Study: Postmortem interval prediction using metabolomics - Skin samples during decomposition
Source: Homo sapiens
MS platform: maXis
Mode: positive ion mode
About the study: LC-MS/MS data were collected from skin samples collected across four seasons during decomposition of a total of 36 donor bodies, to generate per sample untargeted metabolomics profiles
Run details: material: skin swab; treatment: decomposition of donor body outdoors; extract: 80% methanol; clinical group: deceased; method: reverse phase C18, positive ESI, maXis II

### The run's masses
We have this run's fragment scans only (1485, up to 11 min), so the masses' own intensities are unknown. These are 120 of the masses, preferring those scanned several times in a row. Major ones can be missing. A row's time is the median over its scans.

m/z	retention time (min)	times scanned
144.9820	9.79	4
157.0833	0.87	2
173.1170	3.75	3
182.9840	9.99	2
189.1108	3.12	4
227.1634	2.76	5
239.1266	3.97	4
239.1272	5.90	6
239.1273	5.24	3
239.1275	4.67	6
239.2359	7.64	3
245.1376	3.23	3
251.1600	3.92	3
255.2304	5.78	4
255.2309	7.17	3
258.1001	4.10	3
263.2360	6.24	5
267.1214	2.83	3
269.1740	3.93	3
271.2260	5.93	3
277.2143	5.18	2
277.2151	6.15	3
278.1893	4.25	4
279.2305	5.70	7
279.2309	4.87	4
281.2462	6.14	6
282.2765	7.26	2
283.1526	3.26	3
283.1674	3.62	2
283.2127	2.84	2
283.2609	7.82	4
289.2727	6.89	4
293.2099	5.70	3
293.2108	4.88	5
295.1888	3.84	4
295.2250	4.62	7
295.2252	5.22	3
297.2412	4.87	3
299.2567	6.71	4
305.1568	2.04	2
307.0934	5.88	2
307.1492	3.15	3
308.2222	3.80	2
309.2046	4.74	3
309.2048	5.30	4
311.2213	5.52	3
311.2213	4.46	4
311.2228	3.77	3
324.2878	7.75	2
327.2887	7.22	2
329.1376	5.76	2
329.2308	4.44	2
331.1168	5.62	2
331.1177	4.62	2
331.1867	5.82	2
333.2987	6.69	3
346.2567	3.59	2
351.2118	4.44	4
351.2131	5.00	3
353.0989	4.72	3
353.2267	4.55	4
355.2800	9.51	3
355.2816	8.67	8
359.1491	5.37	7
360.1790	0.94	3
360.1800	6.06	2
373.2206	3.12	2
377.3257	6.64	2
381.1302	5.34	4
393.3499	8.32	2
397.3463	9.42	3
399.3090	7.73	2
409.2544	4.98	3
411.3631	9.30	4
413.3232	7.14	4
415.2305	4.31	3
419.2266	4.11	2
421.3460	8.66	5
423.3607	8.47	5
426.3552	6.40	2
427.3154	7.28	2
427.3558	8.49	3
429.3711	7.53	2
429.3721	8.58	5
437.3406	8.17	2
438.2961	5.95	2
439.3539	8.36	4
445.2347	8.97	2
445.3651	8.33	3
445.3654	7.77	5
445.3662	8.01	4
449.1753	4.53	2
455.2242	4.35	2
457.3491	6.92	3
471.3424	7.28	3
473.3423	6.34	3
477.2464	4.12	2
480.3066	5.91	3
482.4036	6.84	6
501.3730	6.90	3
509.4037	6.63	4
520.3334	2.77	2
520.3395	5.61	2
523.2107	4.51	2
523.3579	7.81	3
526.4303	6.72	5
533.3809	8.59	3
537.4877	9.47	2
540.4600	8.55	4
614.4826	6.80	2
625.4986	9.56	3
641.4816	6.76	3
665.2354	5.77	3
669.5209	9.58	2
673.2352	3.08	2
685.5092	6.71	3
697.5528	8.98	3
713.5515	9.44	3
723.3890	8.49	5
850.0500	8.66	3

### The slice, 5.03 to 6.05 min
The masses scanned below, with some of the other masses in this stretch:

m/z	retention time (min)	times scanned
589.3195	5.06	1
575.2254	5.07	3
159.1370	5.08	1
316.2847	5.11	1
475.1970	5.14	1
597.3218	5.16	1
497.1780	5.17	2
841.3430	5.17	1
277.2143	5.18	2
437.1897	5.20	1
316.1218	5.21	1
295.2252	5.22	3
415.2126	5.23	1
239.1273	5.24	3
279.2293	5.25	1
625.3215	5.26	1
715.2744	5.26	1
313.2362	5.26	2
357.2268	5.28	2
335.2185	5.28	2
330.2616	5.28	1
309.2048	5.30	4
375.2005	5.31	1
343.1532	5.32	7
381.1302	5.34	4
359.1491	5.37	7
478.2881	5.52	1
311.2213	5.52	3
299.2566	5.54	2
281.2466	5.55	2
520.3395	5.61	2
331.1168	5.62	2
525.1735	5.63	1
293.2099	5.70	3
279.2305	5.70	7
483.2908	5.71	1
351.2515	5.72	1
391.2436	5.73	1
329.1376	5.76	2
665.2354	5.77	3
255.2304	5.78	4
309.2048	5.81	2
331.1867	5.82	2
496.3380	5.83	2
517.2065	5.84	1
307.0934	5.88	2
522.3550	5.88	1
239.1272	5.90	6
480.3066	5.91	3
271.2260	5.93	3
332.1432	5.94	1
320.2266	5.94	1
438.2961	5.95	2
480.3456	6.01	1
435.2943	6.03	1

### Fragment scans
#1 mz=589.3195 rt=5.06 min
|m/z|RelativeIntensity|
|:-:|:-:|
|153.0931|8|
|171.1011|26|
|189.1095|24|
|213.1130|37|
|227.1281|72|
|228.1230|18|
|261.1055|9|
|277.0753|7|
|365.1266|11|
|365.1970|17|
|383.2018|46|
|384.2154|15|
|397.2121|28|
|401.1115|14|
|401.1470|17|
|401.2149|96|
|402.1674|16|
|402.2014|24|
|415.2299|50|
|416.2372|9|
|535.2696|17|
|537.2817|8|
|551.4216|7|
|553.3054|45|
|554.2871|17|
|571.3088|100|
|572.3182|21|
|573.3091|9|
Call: Tentative composition C29H49O12+.
Assigned peaks:
  m/z 571.3088 C29H47O11+
  m/z 553.3054 C29H45O10+
  m/z 535.2696 C25H43O12+
  m/z 415.2299 C21H35O8+
  m/z 401.2149 C20H33O8+
  m/z 401.1470 C18H25O10+
  m/z 365.1970 C20H29O6+
  m/z 277.0753 C7H17O11+
  m/z 227.1281 C12H19O4+
  m/z 213.1130 C11H17O4+
  m/z 171.1011 C9H15O3+

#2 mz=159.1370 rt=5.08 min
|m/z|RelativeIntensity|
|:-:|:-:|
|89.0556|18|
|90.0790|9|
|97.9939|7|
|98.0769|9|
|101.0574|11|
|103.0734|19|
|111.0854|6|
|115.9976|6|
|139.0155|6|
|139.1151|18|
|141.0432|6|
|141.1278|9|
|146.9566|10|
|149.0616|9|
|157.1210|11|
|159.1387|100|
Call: Tentative composition C9H19O2+.

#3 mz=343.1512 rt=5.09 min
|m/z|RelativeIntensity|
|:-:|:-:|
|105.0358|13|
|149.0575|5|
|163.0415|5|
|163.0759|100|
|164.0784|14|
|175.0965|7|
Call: [M+H]+ of C20H22O5; best candidate, uncertain: Di(propylene glycol) dibenzoate, CC(COCC(C)OC(=O)c1ccccc1)OC(=O)c1ccccc1. A better scan would help confirm this. Confidence 0.50.
Possible structures for C20H22O5 [M+H]+ (probability):
  Di(propylene glycol) dibenzoate, CC(COCC(C)OC(=O)c1ccccc1)OC(=O)c1ccccc1 50%
  2-(2-benzoyloxypropoxy)propyl benzoate, CC(COC(=O)c1ccccc1)OCC(C)OC(=O)c1ccccc1 7%
  3-(3-benzoyloxypropoxy)propyl benzoate, O=C(OCCCOCCCOC(=O)c1ccccc1)c1ccccc1 7%
  something else 36%
Assigned peaks:
  m/z 175.0965 C8H15O4+
  m/z 163.0759 C10H11O2+

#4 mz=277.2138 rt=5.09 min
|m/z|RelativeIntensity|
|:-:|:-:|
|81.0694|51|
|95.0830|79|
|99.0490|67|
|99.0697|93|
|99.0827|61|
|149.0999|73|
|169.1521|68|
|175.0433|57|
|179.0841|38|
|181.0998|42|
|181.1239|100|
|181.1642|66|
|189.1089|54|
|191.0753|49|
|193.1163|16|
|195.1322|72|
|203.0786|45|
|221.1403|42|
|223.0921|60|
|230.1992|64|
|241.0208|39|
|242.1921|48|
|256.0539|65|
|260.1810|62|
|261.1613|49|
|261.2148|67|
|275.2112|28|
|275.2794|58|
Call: The ion is C18H29O2+. A better scan would help confirm this. Much of the strong signal is not assigned to this ion.

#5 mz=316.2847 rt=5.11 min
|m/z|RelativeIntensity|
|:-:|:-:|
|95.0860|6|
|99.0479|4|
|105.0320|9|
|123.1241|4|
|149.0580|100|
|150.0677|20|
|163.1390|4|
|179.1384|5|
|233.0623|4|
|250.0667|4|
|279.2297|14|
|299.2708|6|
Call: Tentative composition C18H38NO3+. A better scan would help confirm this. Much of the strong signal is not assigned to this ion.

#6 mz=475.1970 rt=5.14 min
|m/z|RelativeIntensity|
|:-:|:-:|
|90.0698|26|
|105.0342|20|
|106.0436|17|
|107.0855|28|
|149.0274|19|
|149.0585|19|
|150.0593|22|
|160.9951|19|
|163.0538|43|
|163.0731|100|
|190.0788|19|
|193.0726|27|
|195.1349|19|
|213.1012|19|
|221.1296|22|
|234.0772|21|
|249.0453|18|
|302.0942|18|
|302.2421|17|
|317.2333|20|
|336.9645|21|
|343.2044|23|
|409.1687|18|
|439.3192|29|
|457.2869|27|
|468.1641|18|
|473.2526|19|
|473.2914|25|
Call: Tentative composition C25H31O9+. This ion alone may not settle the call. Much of the strong signal is not assigned to this ion.

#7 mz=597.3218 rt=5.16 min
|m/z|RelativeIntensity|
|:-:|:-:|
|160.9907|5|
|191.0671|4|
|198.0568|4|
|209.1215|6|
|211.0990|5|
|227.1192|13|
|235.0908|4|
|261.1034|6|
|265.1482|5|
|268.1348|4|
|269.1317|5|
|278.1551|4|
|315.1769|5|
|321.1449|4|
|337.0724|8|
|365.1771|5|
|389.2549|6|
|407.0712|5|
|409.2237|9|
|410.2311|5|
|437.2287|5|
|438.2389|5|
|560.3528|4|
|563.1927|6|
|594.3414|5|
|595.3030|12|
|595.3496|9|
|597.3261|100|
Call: The ion is C29H50NaO11+. This ion alone may not settle the call.

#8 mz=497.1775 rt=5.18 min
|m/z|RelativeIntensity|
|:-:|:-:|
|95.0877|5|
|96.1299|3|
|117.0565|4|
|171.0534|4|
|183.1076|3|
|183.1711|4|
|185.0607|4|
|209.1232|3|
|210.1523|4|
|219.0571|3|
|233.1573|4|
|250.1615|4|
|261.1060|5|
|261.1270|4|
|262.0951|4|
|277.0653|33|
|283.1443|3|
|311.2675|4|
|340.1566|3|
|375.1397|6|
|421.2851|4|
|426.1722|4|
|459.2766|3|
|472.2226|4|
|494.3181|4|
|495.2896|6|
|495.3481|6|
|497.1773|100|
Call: Tentative composition C25H30NaO9+. A better scan would help confirm this.

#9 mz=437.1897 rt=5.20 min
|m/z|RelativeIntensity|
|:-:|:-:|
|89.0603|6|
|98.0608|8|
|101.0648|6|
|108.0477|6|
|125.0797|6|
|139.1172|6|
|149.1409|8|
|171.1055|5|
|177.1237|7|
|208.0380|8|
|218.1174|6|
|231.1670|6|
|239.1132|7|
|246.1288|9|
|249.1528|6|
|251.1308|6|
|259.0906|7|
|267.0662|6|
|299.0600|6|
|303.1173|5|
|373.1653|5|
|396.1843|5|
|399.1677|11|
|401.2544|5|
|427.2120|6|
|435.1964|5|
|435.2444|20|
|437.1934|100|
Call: Fragments with one fitting formula: 149.1409 C5H17N4O+, 89.0603 C4H9O2+.

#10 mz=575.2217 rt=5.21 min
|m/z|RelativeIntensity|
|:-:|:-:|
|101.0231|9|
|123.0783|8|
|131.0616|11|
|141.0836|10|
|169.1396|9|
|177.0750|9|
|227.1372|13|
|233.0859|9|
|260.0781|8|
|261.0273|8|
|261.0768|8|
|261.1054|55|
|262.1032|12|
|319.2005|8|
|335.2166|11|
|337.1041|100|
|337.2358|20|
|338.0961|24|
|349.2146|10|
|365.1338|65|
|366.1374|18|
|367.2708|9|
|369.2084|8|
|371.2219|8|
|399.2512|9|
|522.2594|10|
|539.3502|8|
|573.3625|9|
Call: Tentative composition C31H36NaO9+. A better scan would help confirm this. Confidence 0.73.
Assigned peaks:
  m/z 365.1338 C20H22NaO5+
  m/z 319.2005 C21H28NaO+
  m/z 261.0768 C14H13O5+
  m/z 177.0750 C7H13O5+
  m/z 123.0783 C6H12NaO+
  m/z 101.0231 C4H5O3+

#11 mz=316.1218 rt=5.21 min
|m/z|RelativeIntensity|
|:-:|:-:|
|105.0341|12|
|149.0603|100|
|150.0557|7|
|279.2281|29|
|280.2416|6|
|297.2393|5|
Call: Candidate ion formulas, none certain: C10H22NO10+ 0.12.

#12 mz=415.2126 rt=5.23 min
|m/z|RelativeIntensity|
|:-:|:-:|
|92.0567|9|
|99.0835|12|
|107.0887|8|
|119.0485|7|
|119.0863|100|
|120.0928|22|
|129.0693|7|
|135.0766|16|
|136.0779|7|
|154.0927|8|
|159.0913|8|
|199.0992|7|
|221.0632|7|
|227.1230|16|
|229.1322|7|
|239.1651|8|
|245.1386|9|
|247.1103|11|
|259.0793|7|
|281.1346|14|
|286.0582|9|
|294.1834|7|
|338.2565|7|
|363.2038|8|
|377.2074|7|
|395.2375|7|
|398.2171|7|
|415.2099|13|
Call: Tentative composition C24H31O6+. Confidence 0.58.
Assigned peaks:
  m/z 415.2099 precursor
  m/z 281.1346 C22H17+
  m/z 245.1386 C12H21O5+
  m/z 239.1651 C14H23O3+
  m/z 129.0693 C10H9+
  m/z 119.0863 C9H11+
  m/z 119.0485 C8H7O+

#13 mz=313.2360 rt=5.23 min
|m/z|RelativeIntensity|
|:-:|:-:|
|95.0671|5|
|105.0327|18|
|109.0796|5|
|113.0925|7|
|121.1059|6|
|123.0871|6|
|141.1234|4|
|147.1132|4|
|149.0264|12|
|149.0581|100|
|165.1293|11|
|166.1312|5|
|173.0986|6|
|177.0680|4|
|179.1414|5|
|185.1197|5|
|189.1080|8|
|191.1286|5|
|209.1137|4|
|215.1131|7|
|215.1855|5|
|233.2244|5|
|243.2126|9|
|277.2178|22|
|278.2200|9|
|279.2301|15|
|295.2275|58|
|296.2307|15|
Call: Tentative composition C18H33O4+. Confidence 0.83.
Assigned peaks:
  m/z 295.2275 C18H31O3+
  m/z 277.2178 C18H29O2+
  m/z 233.2244 C17H29+
  m/z 191.1286 C9H19O4+
  m/z 179.1414 C12H19O+
  m/z 165.1293 C11H17O+
  m/z 149.0581 C9H9O2+
  m/z 105.0327 C7H5O+

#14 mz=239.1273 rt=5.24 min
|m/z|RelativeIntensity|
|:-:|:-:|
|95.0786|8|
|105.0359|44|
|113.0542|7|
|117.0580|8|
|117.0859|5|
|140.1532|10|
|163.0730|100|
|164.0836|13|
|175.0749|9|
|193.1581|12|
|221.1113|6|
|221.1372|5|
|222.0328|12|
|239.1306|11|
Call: The ion is C13H19O4+. A better scan would help confirm this. Much of the strong signal is not assigned to this ion.

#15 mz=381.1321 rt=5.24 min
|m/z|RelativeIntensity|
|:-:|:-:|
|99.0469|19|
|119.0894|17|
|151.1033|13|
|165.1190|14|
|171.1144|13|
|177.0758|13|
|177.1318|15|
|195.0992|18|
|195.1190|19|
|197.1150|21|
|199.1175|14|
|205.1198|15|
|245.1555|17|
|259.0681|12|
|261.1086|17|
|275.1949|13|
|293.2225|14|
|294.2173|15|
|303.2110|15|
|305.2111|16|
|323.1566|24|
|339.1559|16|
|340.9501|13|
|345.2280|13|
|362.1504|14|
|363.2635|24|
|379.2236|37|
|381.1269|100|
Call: Tentative composition C20H22NaO6+. This ion alone may not settle the call. Much of the strong signal is not assigned to this ion.

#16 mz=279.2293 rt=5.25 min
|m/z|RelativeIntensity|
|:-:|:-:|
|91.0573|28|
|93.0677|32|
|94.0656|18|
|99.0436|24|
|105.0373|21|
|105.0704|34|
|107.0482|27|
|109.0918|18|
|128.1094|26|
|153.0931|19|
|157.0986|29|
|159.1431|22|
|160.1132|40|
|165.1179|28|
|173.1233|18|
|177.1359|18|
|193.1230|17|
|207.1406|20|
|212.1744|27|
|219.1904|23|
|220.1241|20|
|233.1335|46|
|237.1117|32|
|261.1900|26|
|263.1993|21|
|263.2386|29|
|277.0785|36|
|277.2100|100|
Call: Tentative composition C18H31O2+. A better scan would help confirm this.

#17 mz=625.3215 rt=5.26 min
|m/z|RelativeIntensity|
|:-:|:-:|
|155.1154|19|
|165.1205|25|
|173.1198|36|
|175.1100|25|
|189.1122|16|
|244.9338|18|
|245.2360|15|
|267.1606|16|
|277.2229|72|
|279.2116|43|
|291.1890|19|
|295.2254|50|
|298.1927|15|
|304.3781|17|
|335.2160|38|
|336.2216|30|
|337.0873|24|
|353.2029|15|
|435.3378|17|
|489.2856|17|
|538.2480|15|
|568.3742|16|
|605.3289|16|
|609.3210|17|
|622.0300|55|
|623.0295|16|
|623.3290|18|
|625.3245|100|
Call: Tentative composition C30H50NaO12+. This ion alone may not settle the call. Much of the strong signal is not assigned to this ion.

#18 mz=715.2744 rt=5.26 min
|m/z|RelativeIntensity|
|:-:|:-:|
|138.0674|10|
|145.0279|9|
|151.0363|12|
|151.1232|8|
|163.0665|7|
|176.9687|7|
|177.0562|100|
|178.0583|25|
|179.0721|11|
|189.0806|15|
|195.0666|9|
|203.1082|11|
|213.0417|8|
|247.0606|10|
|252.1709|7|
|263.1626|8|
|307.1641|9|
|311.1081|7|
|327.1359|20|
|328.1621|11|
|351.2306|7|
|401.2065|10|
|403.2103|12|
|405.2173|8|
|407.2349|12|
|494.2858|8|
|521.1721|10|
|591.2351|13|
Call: [M+H]+ of C40H42O12; best candidate, uncertain: COc1cc(C=CC(=O)OCC(Cc2ccc(O)c(OC)c2)C(COC(=O)C=Cc2ccc(O)c(OC)c2)Cc2ccc(O)c(OC)c2)ccc1O. Confidence 0.66. Class: Dibenzylbutane lignans. A better scan would help confirm this.
Possible structures for C40H42O12 [M+H]+ (probability):
  COc1cc(C=CC(=O)OCC(Cc2ccc(O)c(OC)c2)C(COC(=O)C=Cc2ccc(O)c(OC)c2)Cc2ccc(O)c(OC)c2)ccc1O 66%
  COc1ccc(C=CC(=O)OCC(Cc2ccc(O)c(OC)c2)C(COC(=O)C=Cc2ccc(O)c(OC)c2)Cc2ccc(O)c(OC)c2)cc1O 4%
  something else 30%
Assigned peaks:
  m/z 591.2351 C37H35O7+
  m/z 407.2349 C30H31O+
  m/z 405.2173 C30H29O+
  m/z 351.2306 C24H31O2+
  m/z 327.1359 C23H19O2+
  m/z 311.1081 C22H15O2+
  m/z 263.1626 C16H23O3+
  m/z 247.0606 C13H11O5+
  m/z 213.0417 C9H9O6+
  m/z 203.1082 C13H15O2+
  m/z 195.0666 C10H11O4+
  m/z 179.0721 C10H11O3+
  m/z 177.0562 C10H9O3+
  m/z 176.9687 C4HO8+
  m/z 145.0279 C9H5O2+

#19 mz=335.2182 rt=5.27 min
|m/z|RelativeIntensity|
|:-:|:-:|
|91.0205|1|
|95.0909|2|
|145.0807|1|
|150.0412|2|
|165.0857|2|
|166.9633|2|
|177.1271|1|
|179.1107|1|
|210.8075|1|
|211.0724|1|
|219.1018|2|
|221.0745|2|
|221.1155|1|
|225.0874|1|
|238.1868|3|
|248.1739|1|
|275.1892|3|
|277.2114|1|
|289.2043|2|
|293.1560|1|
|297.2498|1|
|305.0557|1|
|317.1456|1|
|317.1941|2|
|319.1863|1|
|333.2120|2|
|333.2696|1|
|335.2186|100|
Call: Tentative composition C20H31O4+. A better scan would help confirm this.

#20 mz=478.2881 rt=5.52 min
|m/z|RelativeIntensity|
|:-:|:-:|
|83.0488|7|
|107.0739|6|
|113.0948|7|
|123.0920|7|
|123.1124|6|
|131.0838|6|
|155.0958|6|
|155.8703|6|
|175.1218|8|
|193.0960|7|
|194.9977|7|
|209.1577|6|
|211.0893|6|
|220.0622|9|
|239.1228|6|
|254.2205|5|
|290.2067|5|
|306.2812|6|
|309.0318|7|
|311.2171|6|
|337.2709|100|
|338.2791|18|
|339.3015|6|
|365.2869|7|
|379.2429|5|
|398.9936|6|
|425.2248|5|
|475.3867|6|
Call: A weak lead: LPE 18:2, C23H44NO7P, [M+H]+. Confidence 0.58.
Assigned peaks:
  m/z 379.2429 C22H36O3P+
  m/z 338.2791 C17H41NO3P+
  m/z 337.2709 C21H37O3+
  m/z 306.2812 C20H36NO+
  m/z 220.0622 C11H10NO4+
  m/z 113.0948 C7H13O+
  m/z 83.0488 C5H7O+

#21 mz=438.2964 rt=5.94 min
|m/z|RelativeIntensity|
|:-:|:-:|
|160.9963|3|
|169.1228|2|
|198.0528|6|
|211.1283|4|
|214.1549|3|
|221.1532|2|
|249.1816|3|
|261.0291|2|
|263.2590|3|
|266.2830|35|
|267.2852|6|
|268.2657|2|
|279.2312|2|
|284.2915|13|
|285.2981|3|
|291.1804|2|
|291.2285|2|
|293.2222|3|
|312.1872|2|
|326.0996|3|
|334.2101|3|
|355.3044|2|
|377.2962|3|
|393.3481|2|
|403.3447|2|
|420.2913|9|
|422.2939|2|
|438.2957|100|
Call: A weak lead: LPE O-16:1, C21H44NO6P, [M+H]+. Confidence 0.58.
Assigned peaks:
  m/z 438.2957 precursor
  m/z 420.2913 C21H43NO5P+
  m/z 293.2222 C15H34O3P+
  m/z 279.2312 C18H31O2+
  m/z 268.2657 C17H34NO+
  m/z 266.2830 C18H36N+
  m/z 221.1532 C14H21O2+
  m/z 169.1228 C10H17O2+

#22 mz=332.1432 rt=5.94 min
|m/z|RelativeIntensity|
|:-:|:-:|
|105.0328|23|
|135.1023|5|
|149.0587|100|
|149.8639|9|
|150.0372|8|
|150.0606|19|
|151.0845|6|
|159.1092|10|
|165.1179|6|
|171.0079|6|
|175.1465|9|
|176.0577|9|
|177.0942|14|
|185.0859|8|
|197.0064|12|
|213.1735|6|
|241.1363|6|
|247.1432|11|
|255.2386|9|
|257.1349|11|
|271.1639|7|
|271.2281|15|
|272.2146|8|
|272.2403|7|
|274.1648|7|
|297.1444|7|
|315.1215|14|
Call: Candidate ion formulas, none certain: C17H22N3O2S+ 0.12.

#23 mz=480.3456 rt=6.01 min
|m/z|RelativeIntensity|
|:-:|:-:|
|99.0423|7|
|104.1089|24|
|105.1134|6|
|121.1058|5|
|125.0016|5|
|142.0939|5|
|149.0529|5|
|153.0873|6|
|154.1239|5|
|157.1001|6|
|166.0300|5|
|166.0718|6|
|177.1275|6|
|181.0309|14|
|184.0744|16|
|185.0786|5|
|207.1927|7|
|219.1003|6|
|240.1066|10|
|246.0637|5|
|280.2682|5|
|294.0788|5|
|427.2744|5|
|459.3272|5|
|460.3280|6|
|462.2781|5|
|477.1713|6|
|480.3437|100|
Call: Tentative composition C24H51NO6P+.

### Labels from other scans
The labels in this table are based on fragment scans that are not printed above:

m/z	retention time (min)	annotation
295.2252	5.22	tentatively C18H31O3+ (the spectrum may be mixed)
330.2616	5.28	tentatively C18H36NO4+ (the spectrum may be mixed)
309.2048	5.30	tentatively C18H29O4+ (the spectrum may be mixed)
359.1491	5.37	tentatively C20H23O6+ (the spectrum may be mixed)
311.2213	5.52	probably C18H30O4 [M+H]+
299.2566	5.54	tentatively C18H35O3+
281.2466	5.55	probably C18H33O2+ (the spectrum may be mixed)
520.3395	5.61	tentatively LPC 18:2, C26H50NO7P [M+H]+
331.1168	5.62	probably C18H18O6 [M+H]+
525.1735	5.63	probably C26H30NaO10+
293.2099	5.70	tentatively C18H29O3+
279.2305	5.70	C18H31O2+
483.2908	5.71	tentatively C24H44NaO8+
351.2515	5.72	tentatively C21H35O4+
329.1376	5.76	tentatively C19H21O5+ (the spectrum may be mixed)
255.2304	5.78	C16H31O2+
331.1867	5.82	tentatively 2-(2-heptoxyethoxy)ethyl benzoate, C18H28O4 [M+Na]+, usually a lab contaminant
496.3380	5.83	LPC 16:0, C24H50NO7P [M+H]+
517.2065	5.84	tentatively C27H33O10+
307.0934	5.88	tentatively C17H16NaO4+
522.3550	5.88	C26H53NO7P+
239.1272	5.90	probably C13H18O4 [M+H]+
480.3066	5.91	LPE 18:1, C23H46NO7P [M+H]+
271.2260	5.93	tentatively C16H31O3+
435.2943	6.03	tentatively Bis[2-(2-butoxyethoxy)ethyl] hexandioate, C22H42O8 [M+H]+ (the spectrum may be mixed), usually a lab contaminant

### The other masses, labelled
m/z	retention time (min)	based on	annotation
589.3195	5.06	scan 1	tentatively C29H49O12+
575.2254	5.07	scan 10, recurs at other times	tentatively C31H36NaO9+ (perhaps background, or a peak's tail)
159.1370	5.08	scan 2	tentatively C9H19O2+
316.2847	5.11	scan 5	tentatively C18H38NO3+ (the spectrum may be mixed)
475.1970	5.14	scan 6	tentatively C25H31O9+ (the spectrum may be mixed)
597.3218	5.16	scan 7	probably C29H50NaO11+
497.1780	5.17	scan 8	tentatively C25H30NaO9+
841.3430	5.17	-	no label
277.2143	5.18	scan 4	probably C18H29O2+ (the spectrum may be mixed)
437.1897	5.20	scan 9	no label
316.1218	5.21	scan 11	no label
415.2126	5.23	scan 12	tentatively C24H31O6+
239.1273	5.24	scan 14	probably C13H19O4+ (the spectrum may be mixed)
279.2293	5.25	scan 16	tentatively C18H31O2+
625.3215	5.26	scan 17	tentatively C30H50NaO12+ (the spectrum may be mixed)
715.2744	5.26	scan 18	tentatively COc1cc(C=CC(=O)OCC(Cc2ccc(O)c(OC)c2)C(COC(=O)C=Cc2ccc(O)c(OC)c2)Cc2ccc(O)c(OC)c2)ccc1O, C40H42O12 [M+H]+
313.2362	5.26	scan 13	tentatively C18H33O4+
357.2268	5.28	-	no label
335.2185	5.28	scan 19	tentatively C20H31O4+
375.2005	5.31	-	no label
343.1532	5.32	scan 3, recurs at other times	tentatively Di(propylene glycol) dibenzoate, C20H22O5 [M+H]+, usually a lab contaminant (perhaps background, or a peak's tail)
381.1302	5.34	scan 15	tentatively C20H22NaO6+ (the spectrum may be mixed)
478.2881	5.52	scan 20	tentatively LPE 18:2, C23H44NO7P [M+H]+
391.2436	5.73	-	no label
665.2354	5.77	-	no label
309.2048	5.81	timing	probably [M+H]+ of the molecule that gives 331.1867 (tentatively 2-(2-heptoxyethoxy)ethyl benzoate), usually a lab contaminant
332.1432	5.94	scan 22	no label
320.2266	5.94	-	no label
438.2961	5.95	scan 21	tentatively LPE O-16:1, C21H44NO6P [M+H]+
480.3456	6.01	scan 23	tentatively C24H51NO6P+

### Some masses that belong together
- At 5.82 min, 2 masses probably come from one molecule, tentatively 2-(2-heptoxyethoxy)ethyl benzoate (C18H28O4), usually a lab contaminant: 331.1867 [M+Na]+ and 309.2048 [M+H]+.